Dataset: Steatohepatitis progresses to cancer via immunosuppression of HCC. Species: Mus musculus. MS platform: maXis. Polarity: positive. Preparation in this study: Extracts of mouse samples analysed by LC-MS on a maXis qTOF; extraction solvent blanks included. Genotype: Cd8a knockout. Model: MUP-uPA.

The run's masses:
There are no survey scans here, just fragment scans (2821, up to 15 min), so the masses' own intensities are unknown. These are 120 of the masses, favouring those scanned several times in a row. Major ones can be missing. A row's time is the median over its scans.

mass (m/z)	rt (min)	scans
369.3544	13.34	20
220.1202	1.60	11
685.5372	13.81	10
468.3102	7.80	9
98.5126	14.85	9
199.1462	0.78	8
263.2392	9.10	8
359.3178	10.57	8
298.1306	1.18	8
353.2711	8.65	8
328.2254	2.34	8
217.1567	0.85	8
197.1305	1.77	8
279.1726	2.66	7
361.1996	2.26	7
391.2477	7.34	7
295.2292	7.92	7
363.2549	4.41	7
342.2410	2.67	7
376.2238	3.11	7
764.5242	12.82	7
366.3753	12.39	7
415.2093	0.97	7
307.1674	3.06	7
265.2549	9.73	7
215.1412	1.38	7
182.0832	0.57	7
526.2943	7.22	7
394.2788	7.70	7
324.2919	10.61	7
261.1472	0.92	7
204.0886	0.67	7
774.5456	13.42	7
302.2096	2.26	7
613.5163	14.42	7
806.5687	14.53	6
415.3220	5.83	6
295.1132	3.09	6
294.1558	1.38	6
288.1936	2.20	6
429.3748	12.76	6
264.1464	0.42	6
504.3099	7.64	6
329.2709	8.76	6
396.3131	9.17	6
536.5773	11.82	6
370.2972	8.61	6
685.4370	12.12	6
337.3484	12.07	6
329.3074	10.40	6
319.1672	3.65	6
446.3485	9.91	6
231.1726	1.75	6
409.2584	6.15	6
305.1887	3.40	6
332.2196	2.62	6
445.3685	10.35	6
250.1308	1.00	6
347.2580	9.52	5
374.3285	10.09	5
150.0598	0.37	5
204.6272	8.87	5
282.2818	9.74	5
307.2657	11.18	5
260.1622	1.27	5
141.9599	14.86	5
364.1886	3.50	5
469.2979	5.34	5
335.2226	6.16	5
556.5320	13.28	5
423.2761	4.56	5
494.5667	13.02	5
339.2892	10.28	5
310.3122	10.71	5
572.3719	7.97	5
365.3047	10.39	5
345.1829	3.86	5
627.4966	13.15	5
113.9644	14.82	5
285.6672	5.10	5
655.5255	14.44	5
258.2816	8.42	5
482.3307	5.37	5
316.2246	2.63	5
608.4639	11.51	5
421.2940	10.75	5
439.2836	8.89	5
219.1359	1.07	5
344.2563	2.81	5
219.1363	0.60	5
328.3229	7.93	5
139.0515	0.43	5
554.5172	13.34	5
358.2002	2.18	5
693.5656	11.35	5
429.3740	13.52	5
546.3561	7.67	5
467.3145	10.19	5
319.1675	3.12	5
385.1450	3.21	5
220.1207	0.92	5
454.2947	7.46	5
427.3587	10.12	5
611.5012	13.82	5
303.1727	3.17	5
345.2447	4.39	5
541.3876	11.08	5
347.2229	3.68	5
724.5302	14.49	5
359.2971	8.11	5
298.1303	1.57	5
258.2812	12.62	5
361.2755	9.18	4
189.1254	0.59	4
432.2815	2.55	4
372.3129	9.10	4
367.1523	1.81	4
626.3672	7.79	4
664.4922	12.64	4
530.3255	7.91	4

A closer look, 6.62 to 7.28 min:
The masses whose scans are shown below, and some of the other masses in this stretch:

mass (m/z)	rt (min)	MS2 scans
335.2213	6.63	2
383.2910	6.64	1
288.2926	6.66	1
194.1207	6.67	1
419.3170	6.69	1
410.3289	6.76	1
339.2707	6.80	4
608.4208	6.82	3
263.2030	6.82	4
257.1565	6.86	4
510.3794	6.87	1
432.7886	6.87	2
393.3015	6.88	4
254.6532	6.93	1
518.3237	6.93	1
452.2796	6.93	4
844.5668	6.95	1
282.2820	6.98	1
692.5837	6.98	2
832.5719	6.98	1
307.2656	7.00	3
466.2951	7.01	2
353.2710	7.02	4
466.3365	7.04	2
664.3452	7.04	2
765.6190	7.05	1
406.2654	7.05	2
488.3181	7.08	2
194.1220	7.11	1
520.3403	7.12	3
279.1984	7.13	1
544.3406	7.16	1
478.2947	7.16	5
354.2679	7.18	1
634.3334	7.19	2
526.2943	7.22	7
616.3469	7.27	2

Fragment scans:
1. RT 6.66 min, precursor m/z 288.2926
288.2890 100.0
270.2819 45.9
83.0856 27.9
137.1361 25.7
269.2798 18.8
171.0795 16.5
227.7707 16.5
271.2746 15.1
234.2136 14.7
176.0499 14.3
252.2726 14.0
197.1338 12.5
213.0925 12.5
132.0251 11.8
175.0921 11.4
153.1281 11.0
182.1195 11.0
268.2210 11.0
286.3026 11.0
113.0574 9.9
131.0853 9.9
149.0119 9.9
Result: Ion formula probably C17H38NO2+. This scan alone may not settle the call.

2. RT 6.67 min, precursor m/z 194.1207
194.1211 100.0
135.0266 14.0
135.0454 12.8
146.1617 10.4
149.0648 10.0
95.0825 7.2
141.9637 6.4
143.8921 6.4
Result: Ion formula probably C11H16NO2+. This scan alone may not settle the call.

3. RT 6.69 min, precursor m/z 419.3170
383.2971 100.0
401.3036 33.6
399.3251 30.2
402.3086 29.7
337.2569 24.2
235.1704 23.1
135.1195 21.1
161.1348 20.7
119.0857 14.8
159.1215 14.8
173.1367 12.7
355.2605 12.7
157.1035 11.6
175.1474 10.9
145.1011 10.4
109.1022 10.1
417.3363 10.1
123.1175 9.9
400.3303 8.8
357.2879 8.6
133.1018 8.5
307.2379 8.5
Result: The ion is C26H43O4+.
Peaks: 401.3036 C26H41O3+ loss of H2O; 383.2971 C26H39O2+ loss of 2 H2O; 337.2569 C24H33O+; 235.1704 C15H23O2+; 175.1474 C13H19+; 161.1348 C12H17+; 157.1035 C12H13+; 145.1011 C11H13+; 135.1195 C10H15+; 133.1018 C10H13+; 123.1175 C9H15+; 119.0857 C9H11+; 109.1022 C8H13+

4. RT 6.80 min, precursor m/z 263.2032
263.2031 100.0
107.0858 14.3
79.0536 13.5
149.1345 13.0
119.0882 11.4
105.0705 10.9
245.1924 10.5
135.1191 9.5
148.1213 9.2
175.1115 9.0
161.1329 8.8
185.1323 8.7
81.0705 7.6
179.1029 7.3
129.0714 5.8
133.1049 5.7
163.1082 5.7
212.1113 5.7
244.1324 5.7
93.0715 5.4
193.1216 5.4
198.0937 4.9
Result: Ion formula probably C17H27O2+.
Peaks: 263.2031 C17H27O2+ (precursor); 245.1924 C17H25O+ loss of H2O; 193.1216 C12H17O2+ loss of C5H10; 185.1323 C14H17+; 175.1115 C12H15O+ loss of C5H12O; 161.1329 C12H17+; 149.1345 C11H17+; 135.1191 C10H15+; 129.0714 C10H9+; 119.0882 C9H11+; 107.0858 C8H11+; 105.0705 C8H9+; 93.0715 C7H9+; 81.0705 C6H9+; 79.0536 C6H7+

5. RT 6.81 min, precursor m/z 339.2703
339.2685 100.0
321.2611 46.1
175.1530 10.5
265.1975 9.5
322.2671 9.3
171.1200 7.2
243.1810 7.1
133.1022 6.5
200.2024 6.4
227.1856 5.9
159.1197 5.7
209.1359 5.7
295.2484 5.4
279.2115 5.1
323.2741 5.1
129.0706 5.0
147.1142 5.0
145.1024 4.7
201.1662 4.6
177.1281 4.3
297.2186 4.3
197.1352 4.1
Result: Ion formula probably C24H35O+.
Peaks: 339.2685 C24H35O+ (precursor); 321.2611 C24H33+ loss of H2O; 279.2115 C21H27+ loss of C3H8O; 265.1975 C20H25+ loss of C4H10O; 209.1359 C16H17+; 201.1662 C15H21+; 197.1352 C15H17+; 177.1281 C12H17O+; 171.1200 C13H15+; 159.1197 C12H15+; 145.1024 C11H13+; 133.1022 C10H13+; 129.0706 C10H9+

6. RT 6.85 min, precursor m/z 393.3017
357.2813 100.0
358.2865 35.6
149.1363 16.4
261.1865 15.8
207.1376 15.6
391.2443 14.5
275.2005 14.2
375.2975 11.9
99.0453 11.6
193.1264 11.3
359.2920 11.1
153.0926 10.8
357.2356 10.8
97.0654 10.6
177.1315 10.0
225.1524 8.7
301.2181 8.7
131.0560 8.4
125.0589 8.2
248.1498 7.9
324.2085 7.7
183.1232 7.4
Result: The ion is C24H41O4+.
Peaks: 357.2813 C24H37O2+ loss of 2 H2O; 275.2005 C18H27O2+; 261.1865 C17H25O2+; 225.1524 C13H21O3+; 207.1376 C13H19O2+; 153.0926 C9H13O2+; 125.0589 C7H9O2+; 99.0453 C5H7O2+; 97.0654 C6H9O+
Ranked candidates for C24H40O4 [M+H]+: Deoxycholic acid, CC(CCC(=O)O)C1CCC2C3CCC4CC(O)CCC4(C)C3CC(O)C12C: 7%; Hyodeoxycholic acid, CC(CCC(=O)O)C1CCC2C3CC(O)C4CC(O)CCC4(C)C3CCC12C: 4%; Avideoxycholic acid, CC(CCC(=O)O)C1C(O)CC2C3CCC4CC(O)CCC4(C)C3CCC21C: 3%; not listed: 86%

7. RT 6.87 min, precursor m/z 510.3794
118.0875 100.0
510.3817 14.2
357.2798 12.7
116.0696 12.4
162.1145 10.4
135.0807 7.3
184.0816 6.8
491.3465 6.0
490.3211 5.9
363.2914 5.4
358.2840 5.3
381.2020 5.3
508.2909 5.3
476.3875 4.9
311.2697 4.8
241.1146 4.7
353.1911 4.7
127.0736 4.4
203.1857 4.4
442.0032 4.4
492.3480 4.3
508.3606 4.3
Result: Low-mass fragments fit 118.0875 C5H12NO2+, 116.0696 C5H10NO2+.

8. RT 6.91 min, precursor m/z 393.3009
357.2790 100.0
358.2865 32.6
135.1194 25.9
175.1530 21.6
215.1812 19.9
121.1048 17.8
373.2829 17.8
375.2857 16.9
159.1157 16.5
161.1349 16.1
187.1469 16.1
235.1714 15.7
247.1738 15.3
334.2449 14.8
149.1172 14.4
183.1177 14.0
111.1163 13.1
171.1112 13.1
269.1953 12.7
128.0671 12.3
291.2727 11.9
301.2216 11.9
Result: The ion is C24H41O4+.
Peaks: 357.2790 C24H37O2+ loss of 2 H2O; 291.2727 C20H35O+; 247.1738 C16H23O2+; 235.1714 C15H23O2+; 215.1812 C16H23+; 183.1177 C14H15+; 161.1349 C12H17+; 149.1172 C7H17O3+; 135.1194 C10H15+; 111.1163 C8H15+
Ranked candidates for C24H40O4 [M+H]+: Deoxycholic acid, CC(CCC(=O)O)C1CCC2C3CCC4CC(O)CCC4(C)C3CC(O)C12C: 7%; Hyodeoxycholic acid, CC(CCC(=O)O)C1CCC2C3CC(O)C4CC(O)CCC4(C)C3CCC12C: 6%; not listed: 87%

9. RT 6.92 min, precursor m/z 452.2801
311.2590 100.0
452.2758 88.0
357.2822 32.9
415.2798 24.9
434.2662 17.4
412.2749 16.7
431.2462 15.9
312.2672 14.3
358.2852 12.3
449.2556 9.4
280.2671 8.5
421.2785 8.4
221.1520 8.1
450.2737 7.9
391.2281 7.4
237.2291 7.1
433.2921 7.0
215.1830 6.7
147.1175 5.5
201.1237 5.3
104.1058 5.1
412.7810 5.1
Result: Lipid: LPE 16:1 (C21H42NO7P, [M+H]+). Double-bond position and branching are not determined.
Peaks: 452.2758 C21H43NO7P+ (precursor); 434.2662 C21H41NO6P+ loss of H2O; 391.2281 C19H36O6P+ loss of C2H7NO; 311.2590 C19H35O3+; 280.2671 C18H34NO+; 215.1830 C16H23+; 147.1175 C11H15+

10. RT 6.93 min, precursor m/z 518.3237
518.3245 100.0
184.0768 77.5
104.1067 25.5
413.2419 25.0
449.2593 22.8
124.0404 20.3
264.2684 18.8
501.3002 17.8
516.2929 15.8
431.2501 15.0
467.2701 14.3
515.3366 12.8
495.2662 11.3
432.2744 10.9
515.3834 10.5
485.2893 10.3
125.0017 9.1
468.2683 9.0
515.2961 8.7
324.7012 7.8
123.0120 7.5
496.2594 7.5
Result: LPC 18:3, C26H48NO7P, [M+H]+; lysophosphatidylcholine by its class-specific fragments. Double-bond position and branching are not determined.
Peaks: 518.3245 C26H49NO7P+ (precursor); 501.3002 C26H46O7P+ loss of NH3; 264.2684 C18H34N+; 184.0768 C12H10NO+; 125.0017 C2H6O4P+; 124.0404 C6H6NO2+; 104.1067 C5H14NO+

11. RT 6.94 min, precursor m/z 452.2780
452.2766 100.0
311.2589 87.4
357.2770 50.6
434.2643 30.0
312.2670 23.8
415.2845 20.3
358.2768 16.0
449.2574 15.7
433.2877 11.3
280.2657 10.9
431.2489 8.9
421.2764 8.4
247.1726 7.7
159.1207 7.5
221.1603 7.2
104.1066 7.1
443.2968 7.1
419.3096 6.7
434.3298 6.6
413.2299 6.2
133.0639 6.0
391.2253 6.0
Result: Lipid: LPE 16:1 (C21H42NO7P, [M+H]+).
Peaks: 452.2766 C21H43NO7P+ (precursor); 391.2253 C19H36O6P+ loss of C2H7NO; 311.2589 C19H35O3+; 280.2657 C18H34NO+; 247.1726 C16H23O2+; 133.0639 C9H9O+

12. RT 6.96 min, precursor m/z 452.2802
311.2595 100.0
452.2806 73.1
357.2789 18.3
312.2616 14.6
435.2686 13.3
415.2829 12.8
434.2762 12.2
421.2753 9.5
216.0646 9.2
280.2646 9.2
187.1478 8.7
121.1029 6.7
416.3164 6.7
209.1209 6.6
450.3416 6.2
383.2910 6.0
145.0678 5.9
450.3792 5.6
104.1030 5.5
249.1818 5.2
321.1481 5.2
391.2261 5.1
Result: Fragments are those of a lysophosphatidylethanolamine. Mass fits LPE 16:1, C21H42NO7P, as [M+H]+.
Peaks: 452.2806 C21H43NO7P+ (precursor); 391.2261 C19H36O6P+ loss of C2H7NO; 321.1481 C14H26O6P+; 311.2595 C19H35O3+; 280.2646 C18H34NO+; 187.1478 C14H19+; 121.1029 C9H13+

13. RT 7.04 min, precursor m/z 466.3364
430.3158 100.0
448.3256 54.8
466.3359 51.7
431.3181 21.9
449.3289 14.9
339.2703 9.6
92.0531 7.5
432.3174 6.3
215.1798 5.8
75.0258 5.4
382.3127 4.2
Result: [M+H]+ of C27H47NO3S; a weak lead is CSCCNC(=O)CCC(C)C1CCC2C3CCC4CC(O)CCC4(C)C3CC(O)C12C or something close to it.
Peaks: 466.3359 C27H48NO3S+ (precursor); 448.3256 C27H46NO2S+ loss of H2O; 430.3158 C27H44NOS+ loss of 2 H2O; 215.1798 C16H23+; 92.0531 C3H10NS+; 75.0258 C3H7S+
Ranked candidates for C27H47NO3S [M+H]+: CSCCNC(=O)CCC(C)C1CCC2C3CCC4CC(O)CCC4(C)C3CC(O)C12C: 41%; CSCCNC(=O)CCC(C)C1CCC2C3C(O)CC4CC(O)CCC4(C)C3CCC12C: 21%; not listed: 38%

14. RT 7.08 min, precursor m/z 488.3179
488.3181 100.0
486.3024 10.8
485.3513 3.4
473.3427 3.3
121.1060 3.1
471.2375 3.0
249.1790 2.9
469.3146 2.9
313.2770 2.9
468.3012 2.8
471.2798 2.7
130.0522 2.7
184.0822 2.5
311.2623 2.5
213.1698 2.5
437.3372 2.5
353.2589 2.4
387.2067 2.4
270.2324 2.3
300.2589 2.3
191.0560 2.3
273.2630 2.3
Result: Elutes with scan 13, and the two masses fit one molecule, C27H47NO3S, as [M+H]+ there and [M+Na]+ here. The ion is then C27H47NNaO3S+.

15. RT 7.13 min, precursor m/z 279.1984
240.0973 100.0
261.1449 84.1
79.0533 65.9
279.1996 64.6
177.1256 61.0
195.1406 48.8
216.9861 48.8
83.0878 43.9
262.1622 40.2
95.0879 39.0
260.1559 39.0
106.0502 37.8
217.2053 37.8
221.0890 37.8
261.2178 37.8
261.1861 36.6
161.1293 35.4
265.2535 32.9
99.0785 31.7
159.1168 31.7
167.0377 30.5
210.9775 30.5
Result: Ion formula probably C17H27O3+. This scan alone may not settle the call. Some main peaks are unassigned, so the spectrum may be mixed.

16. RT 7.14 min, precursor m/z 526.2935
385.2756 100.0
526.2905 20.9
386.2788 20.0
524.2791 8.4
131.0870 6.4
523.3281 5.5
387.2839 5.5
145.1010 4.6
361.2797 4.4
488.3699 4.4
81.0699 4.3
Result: Fragments are those of a lysophosphatidylethanolamine. Mass fits LPE 22:6, C27H44NO7P, as [M+H]+. The chain is known only by its carbons and double bonds.
Peaks: 526.2905 C27H45NO7P+ (precursor); 385.2756 C25H37O3+; 145.1010 C11H13+; 131.0870 C10H11+; 81.0699 C6H9+

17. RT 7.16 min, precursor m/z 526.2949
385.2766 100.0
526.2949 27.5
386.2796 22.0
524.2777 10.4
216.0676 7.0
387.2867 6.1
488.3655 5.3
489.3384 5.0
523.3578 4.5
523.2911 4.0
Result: Fragments are those of a lysophosphatidylethanolamine. Mass fits LPE 22:6, C27H44NO7P, as [M+H]+. Double-bond position and branching are not determined.
Peaks: 526.2949 C27H45NO7P+ (precursor); 385.2766 C25H37O3+; 216.0676 C12H10NO3+

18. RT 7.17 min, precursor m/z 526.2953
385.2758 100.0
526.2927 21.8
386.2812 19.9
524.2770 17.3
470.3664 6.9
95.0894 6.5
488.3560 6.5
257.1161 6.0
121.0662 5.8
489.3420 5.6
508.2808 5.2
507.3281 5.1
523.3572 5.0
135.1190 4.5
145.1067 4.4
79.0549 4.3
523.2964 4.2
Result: lysophosphatidylethanolamine; LPE 22:6; C27H44NO7P; [M+H]+. The chain is known only by its carbons and double bonds.
Peaks: 526.2927 C27H45NO7P+ (precursor); 508.2808 C27H43NO6P+ loss of H2O; 385.2758 C25H37O3+; 135.1190 C10H15+; 121.0662 C8H9O+; 79.0549 C6H7+

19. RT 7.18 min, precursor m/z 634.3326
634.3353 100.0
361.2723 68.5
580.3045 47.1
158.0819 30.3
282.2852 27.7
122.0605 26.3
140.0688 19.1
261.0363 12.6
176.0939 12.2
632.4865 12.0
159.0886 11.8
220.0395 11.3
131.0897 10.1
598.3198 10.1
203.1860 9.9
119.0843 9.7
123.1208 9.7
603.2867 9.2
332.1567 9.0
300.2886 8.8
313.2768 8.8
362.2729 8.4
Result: Mass differences fit CH5N to 603.2867, 3 H2O to 580.3045.

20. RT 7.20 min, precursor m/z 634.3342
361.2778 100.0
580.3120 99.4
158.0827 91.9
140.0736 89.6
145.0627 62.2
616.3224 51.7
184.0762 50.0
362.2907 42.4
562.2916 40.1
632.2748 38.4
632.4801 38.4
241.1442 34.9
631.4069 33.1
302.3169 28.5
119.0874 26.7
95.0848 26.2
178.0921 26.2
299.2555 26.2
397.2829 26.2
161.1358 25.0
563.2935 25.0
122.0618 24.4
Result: Best formula C36H44FN3O6 as [M+H]+; not identified further.
Peaks: 616.3224 C36H43FN3O5+ loss of H2O; 580.3120 C34H43FNO6+ loss of C2H2N2; 161.1358 C9H18FO+; 158.0827 C7H12NO3+; 145.0627 C5H9N2O3+; 140.0736 C4H11FNO3+; 95.0848 C7H11+

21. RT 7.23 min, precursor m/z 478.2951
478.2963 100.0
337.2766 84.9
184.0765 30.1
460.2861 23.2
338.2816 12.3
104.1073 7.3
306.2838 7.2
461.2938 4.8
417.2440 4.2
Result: The ion is C23H45NO7P+. Likely class: Glycerophospholipids.
Peaks: 478.2963 C23H45NO7P+ (precursor); 460.2861 C23H43NO6P+ loss of H2O; 417.2440 C21H38O6P+ loss of C2H7NO; 337.2766 C21H37O3+; 306.2838 C20H36NO+; 104.1073 C5H14NO+

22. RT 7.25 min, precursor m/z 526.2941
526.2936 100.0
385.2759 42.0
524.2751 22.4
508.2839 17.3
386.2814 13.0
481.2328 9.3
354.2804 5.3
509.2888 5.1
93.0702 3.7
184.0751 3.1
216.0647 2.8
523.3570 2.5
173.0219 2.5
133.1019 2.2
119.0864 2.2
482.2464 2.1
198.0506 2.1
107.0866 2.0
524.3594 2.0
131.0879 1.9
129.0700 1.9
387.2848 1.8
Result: The ion is C27H45NO7P+.
Peaks: 526.2936 C27H45NO7P+ (precursor); 508.2839 C27H43NO6P+ loss of H2O; 481.2328 C25H38O7P+ loss of C2H7N; 385.2759 C25H37O3+; 173.0219 C3H10O6P+; 133.1019 C10H13+; 131.0879 C10H11+; 129.0700 C10H9+; 119.0864 C9H11+; 107.0866 C8H11+; 93.0702 C7H9+

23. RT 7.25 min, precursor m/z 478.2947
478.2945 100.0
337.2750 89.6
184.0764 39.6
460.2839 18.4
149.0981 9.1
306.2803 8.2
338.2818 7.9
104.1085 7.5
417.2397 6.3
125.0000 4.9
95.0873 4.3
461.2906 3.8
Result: The ion is C23H45NO7P+.
Peaks: 478.2945 C23H45NO7P+ (precursor); 460.2839 C23H43NO6P+ loss of H2O; 417.2397 C21H38O6P+ loss of C2H7NO; 338.2818 C17H41NO3P+; 337.2750 C21H37O3+; 306.2803 C20H36NO+; 149.0981 C10H13O+; 125.0000 C2H6O4P+; 104.1085 C5H14NO+; 95.0873 C7H11+

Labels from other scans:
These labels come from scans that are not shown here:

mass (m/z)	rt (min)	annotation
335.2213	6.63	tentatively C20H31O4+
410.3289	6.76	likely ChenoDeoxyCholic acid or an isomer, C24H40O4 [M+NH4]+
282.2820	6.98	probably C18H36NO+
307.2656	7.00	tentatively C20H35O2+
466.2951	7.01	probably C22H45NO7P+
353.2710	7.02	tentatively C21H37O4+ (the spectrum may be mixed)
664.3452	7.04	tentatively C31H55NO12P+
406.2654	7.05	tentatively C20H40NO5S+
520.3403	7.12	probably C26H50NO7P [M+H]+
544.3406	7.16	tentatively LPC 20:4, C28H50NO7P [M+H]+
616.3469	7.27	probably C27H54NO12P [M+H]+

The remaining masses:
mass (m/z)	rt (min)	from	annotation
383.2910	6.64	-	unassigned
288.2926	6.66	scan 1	tentatively C17H38NO2+
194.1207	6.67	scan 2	tentatively C11H16NO2+
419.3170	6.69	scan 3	C26H43O4+
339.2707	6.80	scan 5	tentatively C24H35O+
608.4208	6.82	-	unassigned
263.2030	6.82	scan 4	tentatively C17H27O2+
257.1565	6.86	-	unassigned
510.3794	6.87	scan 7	unassigned
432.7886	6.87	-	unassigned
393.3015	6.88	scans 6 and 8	C24H41O4+
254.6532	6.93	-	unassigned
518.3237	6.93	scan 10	LPC 18:3, C26H48NO7P [M+H]+
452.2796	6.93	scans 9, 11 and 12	LPE 16:1, C21H42NO7P [M+H]+
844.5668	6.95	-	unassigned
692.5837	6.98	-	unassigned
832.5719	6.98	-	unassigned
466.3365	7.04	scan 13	tentatively CSCCNC(=O)CCC(C)C1CCC2C3CCC4CC(O)CCC4(C)C3CC(O)C12C or an isomer, C27H47NO3S [M+H]+
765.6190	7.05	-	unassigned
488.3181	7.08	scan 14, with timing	probably [M+Na]+ of the molecule that gives 466.3365 (C27H47NO3S)
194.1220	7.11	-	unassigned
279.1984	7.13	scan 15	tentatively C17H27O3+ (the spectrum may be mixed)
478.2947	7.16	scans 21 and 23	C23H45NO7P+
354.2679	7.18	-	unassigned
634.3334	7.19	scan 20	probably C36H44FN3O6 [M+H]+
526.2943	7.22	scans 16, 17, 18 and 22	LPE 22:6, C27H44NO7P [M+H]+

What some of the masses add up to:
- At 7.04 min, 2 masses probably come from one molecule, tentatively CSCCNC(=O)CCC(C)C1CCC2C3CCC4CC(O)CCC4(C)C3CC(O)C12C or an isomer (C27H47NO3S): 466.3365 [M+H]+ and 488.3181 [M+Na]+.